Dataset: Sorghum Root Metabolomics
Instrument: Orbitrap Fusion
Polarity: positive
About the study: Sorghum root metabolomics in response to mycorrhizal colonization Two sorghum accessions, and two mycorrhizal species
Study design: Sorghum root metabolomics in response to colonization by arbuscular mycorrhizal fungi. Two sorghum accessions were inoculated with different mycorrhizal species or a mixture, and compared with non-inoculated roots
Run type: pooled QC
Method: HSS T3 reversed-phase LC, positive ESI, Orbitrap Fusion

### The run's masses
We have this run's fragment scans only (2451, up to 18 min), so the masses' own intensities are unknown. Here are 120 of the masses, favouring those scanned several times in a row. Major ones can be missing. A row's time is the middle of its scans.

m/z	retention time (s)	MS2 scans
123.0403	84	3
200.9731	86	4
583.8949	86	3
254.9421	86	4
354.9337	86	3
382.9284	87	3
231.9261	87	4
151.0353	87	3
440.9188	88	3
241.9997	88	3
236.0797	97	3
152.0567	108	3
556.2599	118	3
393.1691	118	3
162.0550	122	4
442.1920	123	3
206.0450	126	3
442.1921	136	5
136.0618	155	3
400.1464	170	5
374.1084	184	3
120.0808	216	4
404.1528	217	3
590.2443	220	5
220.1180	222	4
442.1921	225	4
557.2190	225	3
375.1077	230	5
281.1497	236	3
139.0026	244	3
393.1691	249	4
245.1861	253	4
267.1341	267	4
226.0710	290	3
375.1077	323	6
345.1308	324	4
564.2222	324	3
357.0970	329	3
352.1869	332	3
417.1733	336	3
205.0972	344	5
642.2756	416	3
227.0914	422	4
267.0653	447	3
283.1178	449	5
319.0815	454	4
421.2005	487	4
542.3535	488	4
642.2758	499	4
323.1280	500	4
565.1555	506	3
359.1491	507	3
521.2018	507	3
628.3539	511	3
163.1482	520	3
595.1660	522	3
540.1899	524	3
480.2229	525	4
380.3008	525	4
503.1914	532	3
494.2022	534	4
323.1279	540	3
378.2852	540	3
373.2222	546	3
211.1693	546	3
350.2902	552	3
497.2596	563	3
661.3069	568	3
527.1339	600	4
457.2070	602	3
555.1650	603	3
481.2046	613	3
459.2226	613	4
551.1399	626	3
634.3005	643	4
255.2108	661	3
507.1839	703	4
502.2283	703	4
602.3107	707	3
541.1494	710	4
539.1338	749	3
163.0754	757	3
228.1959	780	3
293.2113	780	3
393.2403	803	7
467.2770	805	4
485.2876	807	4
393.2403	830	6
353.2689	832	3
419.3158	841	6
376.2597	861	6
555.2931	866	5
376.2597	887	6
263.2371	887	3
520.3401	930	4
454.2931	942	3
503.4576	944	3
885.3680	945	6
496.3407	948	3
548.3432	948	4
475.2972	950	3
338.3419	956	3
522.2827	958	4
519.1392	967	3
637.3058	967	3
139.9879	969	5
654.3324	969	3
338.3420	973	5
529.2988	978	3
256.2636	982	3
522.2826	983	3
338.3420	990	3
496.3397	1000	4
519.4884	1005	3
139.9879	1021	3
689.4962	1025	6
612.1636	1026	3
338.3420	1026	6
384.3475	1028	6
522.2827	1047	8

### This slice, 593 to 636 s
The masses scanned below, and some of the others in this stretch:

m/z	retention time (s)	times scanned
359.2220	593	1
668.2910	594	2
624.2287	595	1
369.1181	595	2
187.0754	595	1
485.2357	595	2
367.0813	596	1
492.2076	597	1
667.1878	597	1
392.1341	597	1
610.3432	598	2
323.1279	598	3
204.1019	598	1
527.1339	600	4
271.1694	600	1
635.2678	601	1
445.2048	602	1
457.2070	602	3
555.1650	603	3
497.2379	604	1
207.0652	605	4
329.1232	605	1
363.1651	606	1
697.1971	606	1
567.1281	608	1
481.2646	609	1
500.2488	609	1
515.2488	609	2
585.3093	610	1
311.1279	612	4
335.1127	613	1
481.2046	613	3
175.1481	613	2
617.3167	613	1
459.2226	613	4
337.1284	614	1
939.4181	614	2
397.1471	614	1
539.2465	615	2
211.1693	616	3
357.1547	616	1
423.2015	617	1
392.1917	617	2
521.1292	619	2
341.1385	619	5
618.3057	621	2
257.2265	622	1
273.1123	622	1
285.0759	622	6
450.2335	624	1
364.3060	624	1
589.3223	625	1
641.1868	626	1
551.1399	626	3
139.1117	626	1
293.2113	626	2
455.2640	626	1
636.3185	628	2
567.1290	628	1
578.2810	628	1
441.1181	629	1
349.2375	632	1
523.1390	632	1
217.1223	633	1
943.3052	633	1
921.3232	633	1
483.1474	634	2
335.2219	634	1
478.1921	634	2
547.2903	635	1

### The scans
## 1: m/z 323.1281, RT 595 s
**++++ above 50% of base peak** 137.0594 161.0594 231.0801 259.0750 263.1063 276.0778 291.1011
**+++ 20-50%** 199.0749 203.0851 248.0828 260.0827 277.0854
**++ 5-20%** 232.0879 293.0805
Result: The ion is C20H19O4+.
Peak formulas, by exact mass: 137.0594 C8H9O2+; 161.0594 C10H9O2+; 199.0749 C13H11O2+; 203.0851 C16H11+; 231.0801 C17H11O+; 232.0879 C17H12O+•; 248.0828 C17H12O2+•; 259.0750 C18H11O2+; 260.0827 C18H12O2+•; 263.1063 C18H15O2+; 276.0778 C18H12O3+•; 277.0854 C18H13O3+; 291.1011 C19H15O3+; 293.0805 C18H13O4+

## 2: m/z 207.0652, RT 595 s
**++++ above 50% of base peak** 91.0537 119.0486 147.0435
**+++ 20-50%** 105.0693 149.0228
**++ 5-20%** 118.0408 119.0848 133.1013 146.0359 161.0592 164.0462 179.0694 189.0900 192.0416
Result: The ion is C11H11O4+. Class: Cinnamic acids and derivatives.
Peak formulas, by exact mass: 91.0537 C7H7+; 105.0693 C8H9+; 118.0408 C8H6O+•; 119.0486 C8H7O+; 119.0848 C9H11+; 146.0359 C9H6O2+•; 147.0435 C9H7O2+; 149.0228 C8H5O3+; 161.0592 C10H9O2+; 164.0462 C9H8O3+•; 179.0694 C10H11O3+; 192.0416 C10H8O4+•

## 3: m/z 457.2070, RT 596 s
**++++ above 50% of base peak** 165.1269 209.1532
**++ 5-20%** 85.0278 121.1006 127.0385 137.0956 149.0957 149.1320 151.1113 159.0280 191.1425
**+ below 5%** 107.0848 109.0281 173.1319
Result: The ion is C22H33O10+. Class: Fatty Acyls.
Peak formulas, by exact mass: 85.0278 C4H5O2+; 109.0281 C6H5O2+; 121.1006 C9H13+; 127.0385 C6H7O3+; 137.0956 C9H13O+; 149.0957 C10H13O+; 149.1320 C11H17+; 151.1113 C10H15O+; 159.0280 C6H7O5+; 165.1269 C11H17O+; 191.1425 C13H19O+; 209.1532 C13H21O2+

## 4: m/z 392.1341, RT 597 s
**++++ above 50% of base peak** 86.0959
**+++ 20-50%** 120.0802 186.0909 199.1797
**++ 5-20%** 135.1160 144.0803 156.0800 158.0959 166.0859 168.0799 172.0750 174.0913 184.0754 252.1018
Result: Ion formula probably C19H22NO8+.
Peak formulas, by exact mass: 86.0959 C5H12N+; 120.0802 C8H10N+; 135.1160 C10H15+; 144.0803 C10H10N+; 156.0800 C11H10N+; 158.0959 C11H12N+; 166.0859 C9H12NO2+; 168.0799 C12H10N+; 172.0750 C11H10NO+; 174.0913 C11H12NO+; 184.0754 C12H10NO+; 186.0909 C12H12NO+; 252.1018 C16H14NO2+

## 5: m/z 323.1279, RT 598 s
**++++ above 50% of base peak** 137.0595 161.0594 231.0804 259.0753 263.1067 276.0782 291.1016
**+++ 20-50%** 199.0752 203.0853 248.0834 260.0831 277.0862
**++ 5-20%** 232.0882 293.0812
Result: The ion is C20H19O4+.
Peak formulas, by exact mass: 137.0595 C8H9O2+; 161.0594 C10H9O2+; 199.0752 C13H11O2+; 203.0853 C16H11+; 231.0804 C17H11O+; 232.0882 C17H12O+•; 259.0753 C18H11O2+; 260.0831 C18H12O2+•; 263.1067 C18H15O2+

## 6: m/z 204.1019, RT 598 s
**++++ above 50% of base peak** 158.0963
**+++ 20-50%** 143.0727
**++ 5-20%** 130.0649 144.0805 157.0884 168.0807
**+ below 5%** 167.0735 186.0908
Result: The ion is C12H14NO2+.
Peak formulas, by exact mass: 130.0649 C9H8N+; 143.0727 C10H9N+•; 144.0805 C10H10N+; 158.0963 C11H12N+; 168.0807 C12H10N+; 186.0908 C12H12NO+

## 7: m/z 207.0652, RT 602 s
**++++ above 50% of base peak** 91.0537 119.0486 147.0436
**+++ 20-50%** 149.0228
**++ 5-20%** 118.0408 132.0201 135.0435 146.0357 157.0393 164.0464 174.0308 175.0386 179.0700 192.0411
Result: The ion is C11H11O4+. Class: Cinnamic acids and derivatives.
Peak formulas, by exact mass: 91.0537 C7H7+; 119.0486 C8H7O+; 135.0435 C8H7O2+; 146.0357 C9H6O2+•; 147.0436 C9H7O2+; 149.0228 C8H5O3+; 164.0464 C9H8O3+•; 174.0308 C10H6O3+•; 175.0386 C10H7O3+; 179.0700 C10H11O3+; 192.0411 C10H8O4+•

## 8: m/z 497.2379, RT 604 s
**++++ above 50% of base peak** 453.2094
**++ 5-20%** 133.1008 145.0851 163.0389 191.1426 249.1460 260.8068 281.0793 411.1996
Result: The ion is C25H37O10+. Class: Fatty Acyls. This scan alone may not settle the call.
Peak formulas, by exact mass: 133.1008 C10H13+; 145.0851 C7H13O3+; 163.0389 C9H7O3+; 191.1426 C13H19O+; 411.1996 C21H31O8+; 453.2094 C23H33O9+

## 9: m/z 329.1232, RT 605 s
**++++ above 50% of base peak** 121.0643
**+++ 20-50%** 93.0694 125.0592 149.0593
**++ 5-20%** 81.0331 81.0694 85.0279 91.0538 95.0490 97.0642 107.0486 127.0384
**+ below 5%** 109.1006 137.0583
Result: The ion is C15H21O8+. Class: Prenol lipids.
Peak formulas, by exact mass: 81.0331 C5H5O+; 81.0694 C6H9+; 85.0279 C4H5O2+; 91.0538 C7H7+; 93.0694 C7H9+; 95.0490 C6H7O+; 97.0642 C6H9O+; 107.0486 C7H7O+; 109.1006 C8H13+; 121.0643 C8H9O+; 125.0592 C7H9O2+; 127.0384 C6H7O3+; 137.0583 C8H9O2+; 149.0593 C9H9O2+
Ranked candidates for C15H22O9 [M+H-H2O]+: aucubin, OCC1=CC(O)C2C=COC(OC3OC(CO)C(O)C(O)C3O)C12 (0.49); something else (0.51)

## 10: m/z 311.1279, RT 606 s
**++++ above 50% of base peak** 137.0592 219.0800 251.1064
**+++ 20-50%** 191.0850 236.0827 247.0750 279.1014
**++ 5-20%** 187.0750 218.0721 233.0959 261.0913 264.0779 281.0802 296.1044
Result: The ion is C19H19O4+.
Peak formulas, by exact mass: 137.0592 C8H9O2+; 187.0750 C12H11O2+; 191.0850 C15H11+; 218.0721 C16H10O+•; 219.0800 C16H11O+; 233.0959 C17H13O+; 236.0827 C16H12O2+•; 247.0750 C17H11O2+; 251.1064 C17H15O2+; 264.0779 C17H12O3+•; 279.1014 C18H15O3+; 281.0802 C17H13O4+

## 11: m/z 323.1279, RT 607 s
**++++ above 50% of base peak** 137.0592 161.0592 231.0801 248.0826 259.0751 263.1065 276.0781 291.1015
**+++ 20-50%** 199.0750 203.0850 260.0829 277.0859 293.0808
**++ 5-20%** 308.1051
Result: The ion is C20H19O4+.
Peak formulas, by exact mass: 137.0592 C8H9O2+; 161.0592 C10H9O2+; 199.0750 C13H11O2+; 203.0850 C16H11+; 231.0801 C17H11O+; 248.0826 C17H12O2+•; 259.0751 C18H11O2+; 260.0829 C18H12O2+•; 263.1065 C18H15O2+; 276.0781 C18H12O3+•

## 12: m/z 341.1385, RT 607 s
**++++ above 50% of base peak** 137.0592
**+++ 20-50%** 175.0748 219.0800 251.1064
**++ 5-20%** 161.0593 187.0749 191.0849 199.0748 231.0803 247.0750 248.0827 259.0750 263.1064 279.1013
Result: The ion is C20H21O5+.
Peak formulas, by exact mass: 137.0592 C8H9O2+; 161.0593 C10H9O2+; 175.0748 C11H11O2+; 187.0749 C12H11O2+; 191.0849 C15H11+; 199.0748 C13H11O2+; 219.0800 C16H11O+; 231.0803 C17H11O+; 247.0750 C17H11O2+; 251.1064 C17H15O2+; 259.0750 C18H11O2+; 263.1064 C18H15O2+; 279.1013 C18H15O3+

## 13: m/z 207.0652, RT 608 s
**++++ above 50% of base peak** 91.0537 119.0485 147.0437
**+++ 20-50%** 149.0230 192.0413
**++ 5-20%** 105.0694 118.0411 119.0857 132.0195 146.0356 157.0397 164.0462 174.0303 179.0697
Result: The ion is C11H11O4+. Class: Cinnamic acids and derivatives.
Peak formulas, by exact mass: 91.0537 C7H7+; 105.0694 C8H9+; 118.0411 C8H6O+•; 119.0485 C8H7O+; 119.0857 C9H11+; 146.0356 C9H6O2+•; 147.0437 C9H7O2+; 149.0230 C8H5O3+; 164.0462 C9H8O3+•; 174.0303 C10H6O3+•; 179.0697 C10H11O3+; 192.0413 C10H8O4+•

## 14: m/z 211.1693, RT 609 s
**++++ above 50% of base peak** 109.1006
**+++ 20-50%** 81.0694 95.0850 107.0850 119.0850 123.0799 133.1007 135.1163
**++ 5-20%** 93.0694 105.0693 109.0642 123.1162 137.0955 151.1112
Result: The ion is C13H23O2+.
Peak formulas, by exact mass: 81.0694 C6H9+; 93.0694 C7H9+; 95.0850 C7H11+; 105.0693 C8H9+; 107.0850 C8H11+; 109.0642 C7H9O+; 109.1006 C8H13+; 123.0799 C8H11O+; 123.1162 C9H15+; 133.1007 C10H13+; 135.1163 C10H15+; 137.0955 C9H13O+; 151.1112 C10H15O+

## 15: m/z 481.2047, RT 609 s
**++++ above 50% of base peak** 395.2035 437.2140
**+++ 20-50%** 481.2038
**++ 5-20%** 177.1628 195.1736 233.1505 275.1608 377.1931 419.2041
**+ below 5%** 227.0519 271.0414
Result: C22H34NaO10+; most likely C22H34O10 as [M+Na]+. No structure assigned.
Peak formulas, by exact mass: 177.1628 C13H21+; 195.1736 C13H23O+; 233.1505 C13H22NaO2+; 271.0414 C9H12NaO8+; 275.1608 C15H24NaO3+; 377.1931 C19H30NaO6+; 395.2035 C19H32NaO7+; 437.2140 C21H34NaO8+; 481.2038 C22H34NaO10+ (precursor)
Ranked candidates for C22H34O10 [M+Na]+: CC1=CC(=O)CC(C)(C)C1CCC(C)OC1OC(COC(=O)CC(=O)O)C(O)C(O)C1O (0.35); something else (0.65)

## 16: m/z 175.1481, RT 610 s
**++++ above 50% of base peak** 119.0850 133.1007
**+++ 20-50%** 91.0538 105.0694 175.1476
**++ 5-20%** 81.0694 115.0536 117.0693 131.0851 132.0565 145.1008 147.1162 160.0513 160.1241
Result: The ion is C13H19+.
Peak formulas, by exact mass: 81.0694 C6H9+; 91.0538 C7H7+; 105.0694 C8H9+; 117.0693 C9H9+; 119.0850 C9H11+; 131.0851 C10H11+; 133.1007 C10H13+; 145.1008 C11H13+; 147.1162 C11H15+; 175.1476 C13H19+ (precursor)
Ranked candidates for C13H20O [M+H-H2O]+: 2,5,5-trimethyl-1,3,6,7-tetrahydronaphthalen-2-ol, CC1(O)CC=C2C(=CCCC2(C)C)C1 (0.12); CC1=CC2=CC(O)CC(C)(C)C2CC1 (in silico) (0.03); something else (0.85)

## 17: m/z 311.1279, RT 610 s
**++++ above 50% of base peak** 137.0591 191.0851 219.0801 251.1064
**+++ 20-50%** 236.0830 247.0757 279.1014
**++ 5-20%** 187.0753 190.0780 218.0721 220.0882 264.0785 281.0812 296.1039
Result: The ion is C19H19O4+.
Peak formulas, by exact mass: 137.0591 C8H9O2+; 187.0753 C12H11O2+; 191.0851 C15H11+; 218.0721 C16H10O+•; 219.0801 C16H11O+; 220.0882 C16H12O+•; 236.0830 C16H12O2+•; 251.1064 C17H15O2+; 279.1014 C18H15O3+; 296.1039 C18H16O4+•

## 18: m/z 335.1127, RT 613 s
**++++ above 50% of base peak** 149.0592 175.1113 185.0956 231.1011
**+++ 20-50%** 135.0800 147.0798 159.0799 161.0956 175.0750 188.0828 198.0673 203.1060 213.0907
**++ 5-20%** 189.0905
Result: C17H19O7+; most likely C17H18O7 as [M+H]+. No structure assigned.
Peak formulas, by exact mass: 135.0800 C9H11O+; 147.0798 C10H11O+; 149.0592 C9H9O2+; 159.0799 C11H11O+; 161.0956 C11H13O+; 175.0750 C11H11O2+; 175.1113 C12H15O+; 185.0956 C13H13O+; 188.0828 C12H12O2+•; 189.0905 C12H13O2+; 198.0673 C13H10O2+•; 203.1060 C13H15O2+; 213.0907 C14H13O2+; 231.1011 C14H15O3+

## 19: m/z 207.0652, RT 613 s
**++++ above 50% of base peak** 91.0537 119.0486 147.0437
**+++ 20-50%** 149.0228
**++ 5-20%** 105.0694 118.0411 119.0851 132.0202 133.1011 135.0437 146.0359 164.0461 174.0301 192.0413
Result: The ion is C11H11O4+. Class: Cinnamic acids and derivatives.
Peak formulas, by exact mass: 91.0537 C7H7+; 105.0694 C8H9+; 118.0411 C8H6O+•; 119.0486 C8H7O+; 119.0851 C9H11+; 135.0437 C8H7O2+; 146.0359 C9H6O2+•; 147.0437 C9H7O2+; 149.0228 C8H5O3+; 164.0461 C9H8O3+•; 174.0301 C10H6O3+•; 192.0413 C10H8O4+•

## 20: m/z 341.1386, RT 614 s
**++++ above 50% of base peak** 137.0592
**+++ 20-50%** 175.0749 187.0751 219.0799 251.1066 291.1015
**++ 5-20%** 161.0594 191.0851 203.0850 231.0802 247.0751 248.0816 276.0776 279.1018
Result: The ion is C20H21O5+.
Peak formulas, by exact mass: 137.0592 C8H9O2+; 161.0594 C10H9O2+; 175.0749 C11H11O2+; 187.0751 C12H11O2+; 191.0851 C15H11+; 203.0850 C16H11+; 219.0799 C16H11O+; 231.0802 C17H11O+; 247.0751 C17H11O2+; 248.0816 C17H12O2+•; 251.1066 C17H15O2+; 276.0776 C18H12O3+•
Ranked candidates for C20H22O6 [M+H-H2O]+: Dehydrodiconiferyl alcohol, COc1cc(C2Oc3c(OC)cc(C=CCO)cc3C2CO)ccc1O (0.10); COc1cc(C2Oc3cc(C=CCO)cc(OC)c3C2CO)ccc1O (0.03); something else (0.87)

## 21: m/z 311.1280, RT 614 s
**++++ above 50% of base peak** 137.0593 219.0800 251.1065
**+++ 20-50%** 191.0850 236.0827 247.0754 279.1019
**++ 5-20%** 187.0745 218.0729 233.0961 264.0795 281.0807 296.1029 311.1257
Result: The ion is C19H19O4+.
Peak formulas, by exact mass: 137.0593 C8H9O2+; 187.0745 C12H11O2+; 191.0850 C15H11+; 219.0800 C16H11O+; 233.0961 C17H13O+; 236.0827 C16H12O2+•; 247.0754 C17H11O2+; 251.1065 C17H15O2+; 281.0807 C17H13O4+; 296.1029 C18H16O4+•; 311.1257 C19H19O4+ (precursor)

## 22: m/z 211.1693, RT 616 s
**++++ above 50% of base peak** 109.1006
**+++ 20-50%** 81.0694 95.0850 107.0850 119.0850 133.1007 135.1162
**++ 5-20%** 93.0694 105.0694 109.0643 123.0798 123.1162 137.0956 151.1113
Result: The ion is C13H23O2+.
Peak formulas, by exact mass: 81.0694 C6H9+; 93.0694 C7H9+; 95.0850 C7H11+; 105.0694 C8H9+; 107.0850 C8H11+; 109.0643 C7H9O+; 109.1006 C8H13+; 123.0798 C8H11O+; 123.1162 C9H15+; 133.1007 C10H13+; 135.1162 C10H15+; 137.0956 C9H13O+; 151.1113 C10H15O+

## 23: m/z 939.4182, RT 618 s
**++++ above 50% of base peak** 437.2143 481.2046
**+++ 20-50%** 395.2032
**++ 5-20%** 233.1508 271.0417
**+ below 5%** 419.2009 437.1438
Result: Appears at about the same time as scan 15, and together they fit one molecule, C22H34O10, as [M+Na]+ there and [2M+Na]+ here. The ion is then C44H68NaO20+.
Peak formulas, by exact mass: 233.1508 C13H22NaO2+; 271.0417 C9H12NaO8+; 395.2032 C19H32NaO7+; 437.1438 C21H25O10+; 481.2046 C24H33O10+

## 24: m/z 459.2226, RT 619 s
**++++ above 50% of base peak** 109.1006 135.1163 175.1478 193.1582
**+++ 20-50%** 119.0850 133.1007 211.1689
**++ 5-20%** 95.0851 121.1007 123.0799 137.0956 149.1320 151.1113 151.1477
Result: Appears at about the same time as scan 15, and together they fit one molecule, C22H34O10, as [M+Na]+ there and [M+H]+ here. Tentatively CC1=CC(=O)CC(C)(C)C1CCC(C)OC1OC(COC(=O)CC(=O)O)C(O)C(O)C1O or a related isomer (C22H34O10, [M+H]+). Class: Fatty Acyls.
Peak formulas, by exact mass: 95.0851 C7H11+; 109.1006 C8H13+; 119.0850 C9H11+; 121.1007 C9H13+; 123.0799 C8H11O+; 133.1007 C10H13+; 135.1163 C10H15+; 137.0956 C9H13O+; 149.1320 C11H17+; 151.1113 C10H15O+; 151.1477 C11H19+; 175.1478 C13H19+; 193.1582 C13H21O+; 211.1689 C13H23O2+

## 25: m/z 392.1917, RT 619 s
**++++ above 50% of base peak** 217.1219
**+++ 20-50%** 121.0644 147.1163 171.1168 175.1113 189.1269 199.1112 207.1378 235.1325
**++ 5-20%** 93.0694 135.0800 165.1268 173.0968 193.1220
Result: [M+NH4]+ of C17H26O9; probably CC(CC=CCC(C)C(CC(=O)O)OC(=O)CC(=O)O)C(O)CC(=O)O or a near isomer.
Peak formulas, by exact mass: 93.0694 C7H9+; 121.0644 C8H9O+; 135.0800 C9H11O+; 147.1163 C11H15+; 165.1268 C11H17O+; 171.1168 C13H15+; 175.1113 C12H15O+; 189.1269 C13H17O+; 193.1220 C12H17O2+; 199.1112 C14H15O+; 207.1378 C13H19O2+; 217.1219 C14H17O2+; 235.1325 C14H19O3+

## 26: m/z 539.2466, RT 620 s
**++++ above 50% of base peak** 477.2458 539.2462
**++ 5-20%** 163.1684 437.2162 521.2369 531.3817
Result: The ion is C25H40NaO11+. This scan alone may not settle the call.

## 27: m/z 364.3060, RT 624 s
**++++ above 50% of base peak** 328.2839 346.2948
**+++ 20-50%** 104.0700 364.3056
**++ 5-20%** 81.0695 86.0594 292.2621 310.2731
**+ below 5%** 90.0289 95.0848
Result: C19H42NO5+; most likely C19H41NO5 as [M+H]+. No structure assigned.
Peak formulas, by exact mass: 81.0695 C6H9+; 86.0594 C4H8NO+; 95.0848 C7H11+; 104.0700 C4H10NO2+; 292.2621 C19H34NO+; 310.2731 C19H36NO2+; 328.2839 C19H38NO3+; 346.2948 C19H40NO4+; 364.3056 C19H42NO5+ (precursor)
Ranked candidates for C19H41NO5 [M+H]+: 1-amino-11,15-dimethylheptadeca-2,4,5,13,14-pentol, CCC(C)C(O)C(O)CC(C)CCCCCC(O)C(O)CC(O)CN (0.13); something else (0.87)

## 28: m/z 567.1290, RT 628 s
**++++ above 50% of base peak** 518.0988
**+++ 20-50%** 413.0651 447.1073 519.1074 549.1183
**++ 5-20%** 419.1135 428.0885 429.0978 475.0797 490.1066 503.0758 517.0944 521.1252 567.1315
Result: C32H23O10+; most likely C32H22O10 as [M+H]+. No structure assigned.
Peak formulas, by exact mass: 413.0651 C24H13O7+; 475.0797 C29H15O7+; 518.0988 C31H18O8+•; 567.1315 C32H23O10+ (precursor)

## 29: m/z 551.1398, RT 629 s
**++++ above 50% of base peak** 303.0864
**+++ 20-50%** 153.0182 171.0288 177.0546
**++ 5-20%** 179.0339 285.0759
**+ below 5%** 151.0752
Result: C25H27O14+; most likely C25H26O14 as [M+H]+. No structure assigned. Class: Flavonoids.
Peak formulas, by exact mass: 151.0752 C9H11O2+; 153.0182 C7H5O4+; 171.0288 C7H7O5+; 177.0546 C10H9O3+; 179.0339 C9H7O4+
Ranked candidates for C25H26O14 [M+H]+: COc1ccc(C2CC(=O)c3c(O)cc(OC4OC(COC(=O)CC(=O)O)C(O)C(O)C4O)cc3O2)cc1O (in silico) (0.19); something else (0.81)

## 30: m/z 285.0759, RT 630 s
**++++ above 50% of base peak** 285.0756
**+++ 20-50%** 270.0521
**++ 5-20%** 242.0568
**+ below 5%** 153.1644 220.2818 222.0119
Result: The ion is C16H13O5+.
Peak formulas, by exact mass: 242.0568 C14H10O4+•; 270.0521 C15H10O5+•; 285.0756 C16H13O5+ (precursor)
Ranked candidates: 2-(3-hydroxy-4-methoxyphenyl)chromenylium-5,7-diol, COc1ccc(-c2ccc3c(O)cc(O)cc3[o+]2)cc1O as [M]+ (0.25); Obtusifolin, COc1c(O)c(C)cc2c1C(=O)c1c(O)cccc1C2=O as [M+H]+ (0.06); something else (0.69)

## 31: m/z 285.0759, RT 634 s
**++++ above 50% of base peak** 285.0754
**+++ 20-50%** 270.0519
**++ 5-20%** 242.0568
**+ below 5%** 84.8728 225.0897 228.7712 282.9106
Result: Tentatively Acacetin, COc1ccc(-c2cc(=O)c3c(O)cc(O)cc3o2)cc1 or a related isomer (C16H12O5, [M+H]+).
Peak formulas, by exact mass: 242.0568 C14H10O4+•; 270.0519 C15H10O5+•; 285.0754 C16H13O5+ (precursor)
Ranked candidates for C16H12O5 [M+H]+: Acacetin, COc1ccc(-c2cc(=O)c3c(O)cc(O)cc3o2)cc1 (0.21); Genkwanin, COc1cc(O)c2c(=O)cc(-c3ccc(O)cc3)oc2c1 (0.08); something else (0.71)

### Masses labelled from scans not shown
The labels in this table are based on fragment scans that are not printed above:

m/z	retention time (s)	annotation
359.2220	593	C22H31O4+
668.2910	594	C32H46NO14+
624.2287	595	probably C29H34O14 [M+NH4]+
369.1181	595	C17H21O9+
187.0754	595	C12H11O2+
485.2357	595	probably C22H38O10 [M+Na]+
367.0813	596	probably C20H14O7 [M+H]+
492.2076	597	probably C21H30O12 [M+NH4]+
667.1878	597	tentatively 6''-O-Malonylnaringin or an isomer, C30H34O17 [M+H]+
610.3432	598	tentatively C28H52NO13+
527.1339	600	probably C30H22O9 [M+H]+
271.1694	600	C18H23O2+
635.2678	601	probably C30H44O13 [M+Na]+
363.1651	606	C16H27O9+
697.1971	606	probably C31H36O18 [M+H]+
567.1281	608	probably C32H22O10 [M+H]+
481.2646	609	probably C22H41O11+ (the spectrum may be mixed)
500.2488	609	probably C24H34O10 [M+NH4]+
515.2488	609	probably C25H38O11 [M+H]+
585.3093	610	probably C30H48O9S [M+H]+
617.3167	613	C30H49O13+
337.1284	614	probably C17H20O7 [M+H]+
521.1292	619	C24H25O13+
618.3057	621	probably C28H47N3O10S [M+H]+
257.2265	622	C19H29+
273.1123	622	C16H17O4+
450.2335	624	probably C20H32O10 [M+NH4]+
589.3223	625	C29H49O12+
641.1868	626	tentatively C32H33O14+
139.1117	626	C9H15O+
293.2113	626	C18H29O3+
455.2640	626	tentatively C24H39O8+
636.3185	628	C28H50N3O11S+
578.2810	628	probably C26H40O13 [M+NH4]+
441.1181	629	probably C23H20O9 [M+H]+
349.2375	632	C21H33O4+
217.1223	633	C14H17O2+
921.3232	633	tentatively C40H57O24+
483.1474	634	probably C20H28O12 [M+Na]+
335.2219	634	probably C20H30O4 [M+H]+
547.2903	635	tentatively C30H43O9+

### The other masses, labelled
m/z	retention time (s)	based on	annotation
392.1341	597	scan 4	tentatively C19H22NO8+
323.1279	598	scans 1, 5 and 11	C20H19O4+
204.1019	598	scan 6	C12H14NO2+
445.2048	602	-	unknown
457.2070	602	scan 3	C22H33O10+
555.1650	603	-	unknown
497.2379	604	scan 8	probably C25H37O10+
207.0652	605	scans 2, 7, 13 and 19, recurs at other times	C11H11O4+ (perhaps background, or a peak's tail)
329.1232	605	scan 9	C15H21O8+
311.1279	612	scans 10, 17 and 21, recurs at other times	C19H19O4+ (perhaps background, or a peak's tail)
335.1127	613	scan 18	probably C17H18O7 [M+H]+
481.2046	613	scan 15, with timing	probably [M+Na]+ of the molecule that gives 459.2226 (C22H34O10)
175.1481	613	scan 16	C13H19+
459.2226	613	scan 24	tentatively CC1=CC(=O)CC(C)(C)C1CCC(C)OC1OC(COC(=O)CC(=O)O)C(O)C(O)C1O or an isomer, C22H34O10 [M+H]+
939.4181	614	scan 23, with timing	probably [2M+Na]+ of the molecule that gives 459.2226 (C22H34O10)
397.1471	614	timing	probably [M+Na]+ of the molecule that gives 392.1917 (C17H26O9)
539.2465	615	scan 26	probably C25H40NaO11+
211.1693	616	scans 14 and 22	C13H23O2+
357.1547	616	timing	probably [M+H-H2O]+ of the molecule that gives 392.1917 (C17H26O9)
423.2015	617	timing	probably [M+H-2H2O]+ of the molecule that gives 459.2226 (C22H34O10)
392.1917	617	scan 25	likely CC(CC=CCC(C)C(CC(=O)O)OC(=O)CC(=O)O)C(O)CC(=O)O or an isomer, C17H26O9 [M+NH4]+
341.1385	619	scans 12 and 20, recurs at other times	C20H21O5+ (perhaps background, or a peak's tail)
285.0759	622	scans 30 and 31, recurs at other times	tentatively Acacetin or an isomer, C16H12O5 [M+H]+ (perhaps background, or a peak's tail)
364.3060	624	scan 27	probably C19H41NO5 [M+H]+
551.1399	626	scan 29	probably C25H26O14 [M+H]+
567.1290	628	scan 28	probably C32H22O10 [M+H]+
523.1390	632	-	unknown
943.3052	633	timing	probably [2M+Na]+ of the molecule that gives 483.1474 (C20H28O12)
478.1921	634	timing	probably [M+NH4]+ of the molecule that gives 483.1474 (C20H28O12)

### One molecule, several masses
- At 613 s, 4 masses probably come from one molecule, tentatively CC1=CC(=O)CC(C)(C)C1CCC(C)OC1OC(COC(=O)CC(=O)O)C(O)C(O)C1O or an isomer (C22H34O10): 459.2226 [M+H]+, 481.2046 [M+Na]+, 423.2015 [M+H-2H2O]+ and 939.4181 [2M+Na]+.
- At 617 s, 3 masses probably come from one molecule, likely CC(CC=CCC(C)C(CC(=O)O)OC(=O)CC(=O)O)C(O)CC(=O)O or an isomer (C17H26O9): 392.1917 [M+NH4]+, 397.1471 [M+Na]+ and 357.1547 [M+H-H2O]+.
- At 634 s, 3 masses probably come from one molecule, C20H28O12: 483.1474 [M+Na]+, 478.1921 [M+NH4]+ and 943.3052 [2M+Na]+.